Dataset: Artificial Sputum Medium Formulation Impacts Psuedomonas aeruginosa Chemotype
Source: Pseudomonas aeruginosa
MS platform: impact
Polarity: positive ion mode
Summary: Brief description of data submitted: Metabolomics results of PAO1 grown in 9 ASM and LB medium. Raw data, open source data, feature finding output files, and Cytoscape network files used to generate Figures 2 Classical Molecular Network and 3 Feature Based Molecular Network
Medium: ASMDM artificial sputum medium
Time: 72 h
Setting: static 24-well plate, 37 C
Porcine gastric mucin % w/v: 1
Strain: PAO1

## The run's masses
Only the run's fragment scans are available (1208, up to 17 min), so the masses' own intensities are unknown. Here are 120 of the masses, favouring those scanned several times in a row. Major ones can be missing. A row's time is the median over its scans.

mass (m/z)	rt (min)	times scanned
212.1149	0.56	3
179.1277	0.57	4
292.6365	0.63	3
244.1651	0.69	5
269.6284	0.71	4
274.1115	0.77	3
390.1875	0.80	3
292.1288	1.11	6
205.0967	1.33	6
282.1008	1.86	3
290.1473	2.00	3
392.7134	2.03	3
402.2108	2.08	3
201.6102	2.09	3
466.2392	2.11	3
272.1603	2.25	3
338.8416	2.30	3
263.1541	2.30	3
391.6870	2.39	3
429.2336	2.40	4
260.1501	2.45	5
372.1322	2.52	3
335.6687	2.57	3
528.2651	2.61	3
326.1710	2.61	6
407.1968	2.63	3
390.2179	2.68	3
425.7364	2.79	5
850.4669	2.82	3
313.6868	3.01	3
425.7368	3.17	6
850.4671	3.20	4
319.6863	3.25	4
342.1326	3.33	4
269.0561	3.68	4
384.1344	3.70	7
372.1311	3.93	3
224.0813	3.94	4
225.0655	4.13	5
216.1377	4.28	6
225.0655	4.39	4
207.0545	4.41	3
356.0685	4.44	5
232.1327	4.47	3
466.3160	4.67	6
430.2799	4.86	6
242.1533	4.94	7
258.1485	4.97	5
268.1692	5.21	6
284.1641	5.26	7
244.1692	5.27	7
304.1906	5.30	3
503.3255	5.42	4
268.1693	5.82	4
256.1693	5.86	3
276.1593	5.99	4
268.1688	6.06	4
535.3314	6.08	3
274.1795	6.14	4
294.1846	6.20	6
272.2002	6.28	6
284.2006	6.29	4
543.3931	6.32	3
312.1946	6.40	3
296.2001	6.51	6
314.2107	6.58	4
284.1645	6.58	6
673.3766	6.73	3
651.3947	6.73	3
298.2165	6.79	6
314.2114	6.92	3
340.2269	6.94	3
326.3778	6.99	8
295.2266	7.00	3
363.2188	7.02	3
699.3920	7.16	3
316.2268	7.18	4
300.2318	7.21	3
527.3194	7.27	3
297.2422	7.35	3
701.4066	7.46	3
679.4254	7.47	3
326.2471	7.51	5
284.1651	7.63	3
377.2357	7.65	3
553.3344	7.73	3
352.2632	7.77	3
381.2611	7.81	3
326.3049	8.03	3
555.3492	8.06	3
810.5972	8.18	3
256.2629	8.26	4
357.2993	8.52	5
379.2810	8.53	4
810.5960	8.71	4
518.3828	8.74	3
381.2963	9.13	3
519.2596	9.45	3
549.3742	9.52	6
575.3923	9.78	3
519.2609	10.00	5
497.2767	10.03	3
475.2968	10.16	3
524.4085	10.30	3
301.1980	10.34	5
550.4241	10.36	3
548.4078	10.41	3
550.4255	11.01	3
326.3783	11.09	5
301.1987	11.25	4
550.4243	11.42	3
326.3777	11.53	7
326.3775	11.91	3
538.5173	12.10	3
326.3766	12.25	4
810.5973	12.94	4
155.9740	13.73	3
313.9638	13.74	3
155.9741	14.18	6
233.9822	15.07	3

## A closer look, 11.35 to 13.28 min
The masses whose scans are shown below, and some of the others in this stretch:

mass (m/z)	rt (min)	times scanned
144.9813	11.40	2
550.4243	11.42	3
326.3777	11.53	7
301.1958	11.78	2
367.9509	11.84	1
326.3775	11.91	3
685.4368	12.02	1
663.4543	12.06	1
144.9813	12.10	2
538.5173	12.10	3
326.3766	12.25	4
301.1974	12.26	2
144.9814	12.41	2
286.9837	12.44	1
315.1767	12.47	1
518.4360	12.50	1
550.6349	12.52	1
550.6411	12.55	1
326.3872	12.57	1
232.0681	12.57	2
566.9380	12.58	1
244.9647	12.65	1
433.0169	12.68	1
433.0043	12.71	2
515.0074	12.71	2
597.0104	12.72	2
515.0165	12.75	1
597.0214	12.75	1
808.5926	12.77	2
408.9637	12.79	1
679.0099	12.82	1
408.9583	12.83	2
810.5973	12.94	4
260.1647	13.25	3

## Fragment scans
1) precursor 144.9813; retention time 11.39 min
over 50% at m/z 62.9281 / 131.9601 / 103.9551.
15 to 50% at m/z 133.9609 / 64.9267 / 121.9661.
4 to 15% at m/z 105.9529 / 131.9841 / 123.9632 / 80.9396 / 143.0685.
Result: Likely inorganic or metal-containing ion.

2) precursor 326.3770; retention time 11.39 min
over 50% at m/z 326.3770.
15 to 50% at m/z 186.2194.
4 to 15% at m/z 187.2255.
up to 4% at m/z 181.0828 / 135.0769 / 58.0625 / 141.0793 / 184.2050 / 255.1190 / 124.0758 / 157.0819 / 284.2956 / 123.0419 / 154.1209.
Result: Composition C22H48N+; not identified further. This scan alone may not settle the call.

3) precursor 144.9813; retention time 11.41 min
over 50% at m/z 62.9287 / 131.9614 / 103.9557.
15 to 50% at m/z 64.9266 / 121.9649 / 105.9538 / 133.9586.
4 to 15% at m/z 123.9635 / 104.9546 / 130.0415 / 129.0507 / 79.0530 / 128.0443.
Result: Likely inorganic or metal-containing ion.

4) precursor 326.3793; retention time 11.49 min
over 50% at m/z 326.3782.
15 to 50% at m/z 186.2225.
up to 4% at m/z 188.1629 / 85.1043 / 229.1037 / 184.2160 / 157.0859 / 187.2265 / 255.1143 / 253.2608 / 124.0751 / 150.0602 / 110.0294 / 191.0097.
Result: Composition C22H48N+; not identified further. This scan alone may not settle the call.

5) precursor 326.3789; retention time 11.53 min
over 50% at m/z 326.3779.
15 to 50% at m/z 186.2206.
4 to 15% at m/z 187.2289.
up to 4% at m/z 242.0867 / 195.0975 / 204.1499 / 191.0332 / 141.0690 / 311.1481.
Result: [M]+ of C22H48N; a weak lead is Didecyl-dimethylammonium, CCCCCCCCCC[N+](C)(C)CCCCCCCCCC or something close to it. This scan alone may not settle the call.
Peak formulas, by exact mass: 186.2206 C12H28N+; 326.3779 precursor

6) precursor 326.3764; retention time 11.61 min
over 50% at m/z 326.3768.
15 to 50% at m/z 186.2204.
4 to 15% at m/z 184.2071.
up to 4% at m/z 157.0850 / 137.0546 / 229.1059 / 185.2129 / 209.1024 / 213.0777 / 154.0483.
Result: [M]+ of C22H48N; a weak lead is Didecyl-dimethylammonium, CCCCCCCCCC[N+](C)(C)CCCCCCCCCC or something close to it. Likely class: Organonitrogen compounds.
Peak formulas, by exact mass: 186.2204 C12H28N+; 326.3768 precursor

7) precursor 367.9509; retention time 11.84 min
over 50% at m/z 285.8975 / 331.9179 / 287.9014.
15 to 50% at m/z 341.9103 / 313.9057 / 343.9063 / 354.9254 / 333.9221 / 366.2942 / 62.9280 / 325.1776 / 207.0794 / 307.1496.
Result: Likely inorganic or metal-containing ion.

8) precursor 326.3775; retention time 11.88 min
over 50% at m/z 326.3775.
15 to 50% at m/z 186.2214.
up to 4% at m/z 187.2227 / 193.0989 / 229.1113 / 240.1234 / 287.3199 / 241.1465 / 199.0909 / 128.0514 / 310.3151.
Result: [M]+ of C22H48N; a weak lead is Didecyl-dimethylammonium, CCCCCCCCCC[N+](C)(C)CCCCCCCCCC or something close to it. Likely class: Organonitrogen compounds.
Peak formulas, by exact mass: 186.2214 C12H28N+; 326.3775 precursor

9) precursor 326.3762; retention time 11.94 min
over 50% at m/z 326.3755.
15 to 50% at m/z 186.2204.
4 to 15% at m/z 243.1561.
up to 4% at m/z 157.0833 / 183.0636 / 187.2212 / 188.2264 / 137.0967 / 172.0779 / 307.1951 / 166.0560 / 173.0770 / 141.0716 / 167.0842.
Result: [M]+ of C22H48N; a weak lead is Didecyl-dimethylammonium, CCCCCCCCCC[N+](C)(C)CCCCCCCCCC or something close to it. Likely class: Organonitrogen compounds.
Peak formulas, by exact mass: 186.2204 C12H28N+; 326.3755 precursor
Possible structures for C22H48N [M]+ (probability): Didecyl-dimethylammonium, CCCCCCCCCC[N+](C)(C)CCCCCCCCCC, p=0.34; not listed, p=0.66

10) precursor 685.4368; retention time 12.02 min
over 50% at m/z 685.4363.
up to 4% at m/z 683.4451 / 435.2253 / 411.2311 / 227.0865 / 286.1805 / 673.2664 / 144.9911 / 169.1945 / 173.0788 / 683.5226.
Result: Best ion formula, uncertain: C42H63NaO4P+. Another ion of the same compound would help confirm this.

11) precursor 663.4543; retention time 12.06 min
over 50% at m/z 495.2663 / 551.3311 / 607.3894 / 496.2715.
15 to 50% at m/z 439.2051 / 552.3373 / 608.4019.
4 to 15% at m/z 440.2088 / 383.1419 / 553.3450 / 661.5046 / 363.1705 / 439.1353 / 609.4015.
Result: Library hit: Tris(2,4-di-tert-butylphenyl)phosphate; C42H63O4P; [M+H]+; CC(C)(C)c1ccc(OP(=O)(Oc2ccc(C(C)(C)C)cc2C(C)(C)C)Oc2ccc(C(C)(C)C)cc2C(C)(C)C)c(C(C)(C)C)c1. Belongs to Organic phosphoric acids and derivatives.
Peak formulas, by exact mass: 383.1419 C22H24O4P+; 495.2663 C30H40O4P+; 496.2715 C30H41O4P+•; 607.3894 C38H56O4P+ (loss of C4H8)

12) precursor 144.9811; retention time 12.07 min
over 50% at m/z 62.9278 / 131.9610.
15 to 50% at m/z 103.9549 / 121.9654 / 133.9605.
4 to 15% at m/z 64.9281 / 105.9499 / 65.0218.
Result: Likely inorganic or metal-containing ion.

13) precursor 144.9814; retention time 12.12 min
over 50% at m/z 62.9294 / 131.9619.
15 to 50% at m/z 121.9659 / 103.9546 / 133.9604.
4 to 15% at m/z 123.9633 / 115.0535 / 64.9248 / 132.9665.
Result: Likely inorganic or metal-containing ion.

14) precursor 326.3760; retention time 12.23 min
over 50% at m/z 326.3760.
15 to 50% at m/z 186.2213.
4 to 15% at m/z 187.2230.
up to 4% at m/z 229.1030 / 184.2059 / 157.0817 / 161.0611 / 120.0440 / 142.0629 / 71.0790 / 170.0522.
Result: Composition C22H48N+; not identified further. This scan alone may not settle the call.
Peak formulas, by exact mass: 184.2059 C12H26N+; 186.2213 C12H28N+; 326.3760 precursor

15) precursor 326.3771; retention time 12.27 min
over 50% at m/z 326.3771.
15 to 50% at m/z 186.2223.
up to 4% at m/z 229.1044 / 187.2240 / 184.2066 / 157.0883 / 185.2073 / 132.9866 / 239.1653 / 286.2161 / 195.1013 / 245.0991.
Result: Composition C22H48N+; not identified further. This scan alone may not settle the call.

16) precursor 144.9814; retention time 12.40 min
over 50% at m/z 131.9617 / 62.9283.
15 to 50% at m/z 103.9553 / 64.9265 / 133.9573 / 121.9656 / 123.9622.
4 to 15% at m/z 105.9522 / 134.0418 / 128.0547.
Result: Likely inorganic or metal-containing ion.

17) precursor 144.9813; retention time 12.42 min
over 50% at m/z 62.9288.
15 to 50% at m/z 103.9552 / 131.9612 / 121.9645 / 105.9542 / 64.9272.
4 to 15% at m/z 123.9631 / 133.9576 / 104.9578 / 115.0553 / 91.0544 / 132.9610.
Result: Likely inorganic or metal-containing ion.

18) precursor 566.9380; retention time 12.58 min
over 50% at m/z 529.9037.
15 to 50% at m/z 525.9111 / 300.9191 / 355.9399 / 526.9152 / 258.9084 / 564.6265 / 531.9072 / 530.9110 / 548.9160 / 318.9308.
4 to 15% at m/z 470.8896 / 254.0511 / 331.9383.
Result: Likely inorganic or metal-containing ion.

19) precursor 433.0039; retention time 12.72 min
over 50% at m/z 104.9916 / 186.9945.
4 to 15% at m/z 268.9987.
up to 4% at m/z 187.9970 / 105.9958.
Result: Reads as salt cluster ion (C10H15O10Na6+).

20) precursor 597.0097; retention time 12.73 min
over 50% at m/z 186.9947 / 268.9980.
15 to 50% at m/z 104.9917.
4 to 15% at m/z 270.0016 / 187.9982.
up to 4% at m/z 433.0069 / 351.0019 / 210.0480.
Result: Reads as salt cluster ion (C14H21O14Na8+).

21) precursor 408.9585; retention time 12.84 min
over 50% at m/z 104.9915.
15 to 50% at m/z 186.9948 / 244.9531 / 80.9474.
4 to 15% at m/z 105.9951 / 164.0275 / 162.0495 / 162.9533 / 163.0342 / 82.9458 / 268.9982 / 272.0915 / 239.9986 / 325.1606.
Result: Reads as salt cluster ion (C8H12O8ClNa6+).

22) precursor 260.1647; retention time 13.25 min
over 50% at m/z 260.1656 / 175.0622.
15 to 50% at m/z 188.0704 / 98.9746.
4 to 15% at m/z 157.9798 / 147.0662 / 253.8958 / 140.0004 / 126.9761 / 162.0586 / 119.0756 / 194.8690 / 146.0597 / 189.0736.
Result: [M+H]+ of C16H21NO2; a weak lead is 2-heptyl-3-hydroxy-4(1H)-Quinolone, CCCCCCCc1nc2ccccc2c(O)c1O or something close to it. Likely class: Quinolines and derivatives.
Peak formulas, by exact mass: 146.0597 C9H8NO+; 175.0622 C10H9NO2+•; 188.0704 C11H10NO2+ (loss of C5H12); 260.1656 precursor
Possible structures for C16H21NO2 [M+H]+ (probability): 2-heptyl-3-hydroxy-4(1H)-Quinolone, CCCCCCCc1nc2ccccc2c(O)c1O, p=0.45; not listed, p=0.55

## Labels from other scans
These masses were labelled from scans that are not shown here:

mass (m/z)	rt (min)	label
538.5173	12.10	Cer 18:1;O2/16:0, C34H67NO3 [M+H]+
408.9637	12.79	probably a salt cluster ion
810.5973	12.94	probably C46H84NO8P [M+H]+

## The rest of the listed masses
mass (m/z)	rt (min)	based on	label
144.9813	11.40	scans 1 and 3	probably an inorganic or metal-containing ion
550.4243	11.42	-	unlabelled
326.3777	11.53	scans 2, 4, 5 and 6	tentatively Didecyl-dimethylammonium or an isomer, C22H48N [M]+, usually a lab contaminant
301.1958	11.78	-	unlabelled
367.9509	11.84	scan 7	probably an inorganic or metal-containing ion
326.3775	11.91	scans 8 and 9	tentatively Didecyl-dimethylammonium or an isomer, C22H48N [M]+, usually a lab contaminant
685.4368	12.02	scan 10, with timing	probably [M+Na]+ of the molecule that gives 663.4543 (putatively Tris(2,4-di-tert-butylphenyl)phosphate), usually a lab contaminant
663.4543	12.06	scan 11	putatively Tris(2,4-di-tert-butylphenyl)phosphate, C42H63O4P [M+H]+, usually a lab contaminant
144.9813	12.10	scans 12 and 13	probably an inorganic or metal-containing ion
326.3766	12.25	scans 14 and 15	probably C22H48N+
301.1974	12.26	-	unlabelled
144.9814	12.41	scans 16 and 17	probably an inorganic or metal-containing ion
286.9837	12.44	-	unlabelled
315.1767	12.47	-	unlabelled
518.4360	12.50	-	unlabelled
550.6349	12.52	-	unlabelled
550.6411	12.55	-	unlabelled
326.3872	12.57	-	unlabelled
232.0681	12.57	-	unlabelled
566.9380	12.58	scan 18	probably an inorganic or metal-containing ion
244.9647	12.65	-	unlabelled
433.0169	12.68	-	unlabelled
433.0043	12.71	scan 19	probably a salt cluster ion
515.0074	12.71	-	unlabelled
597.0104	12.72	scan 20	probably a salt cluster ion
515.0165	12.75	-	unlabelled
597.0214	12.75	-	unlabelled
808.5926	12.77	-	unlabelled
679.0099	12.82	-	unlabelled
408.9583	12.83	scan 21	probably a salt cluster ion
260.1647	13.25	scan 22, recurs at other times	tentatively 2-heptyl-3-hydroxy-4(1H)-Quinolone or an isomer, C16H21NO2 [M+H]+ (perhaps background, or a peak's tail)

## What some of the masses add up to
- At 12.06 min, 2 masses probably come from one molecule, putatively Tris(2,4-di-tert-butylphenyl)phosphate (C42H63O4P), usually a lab contaminant: 663.4543 [M+H]+ and 685.4368 [M+Na]+.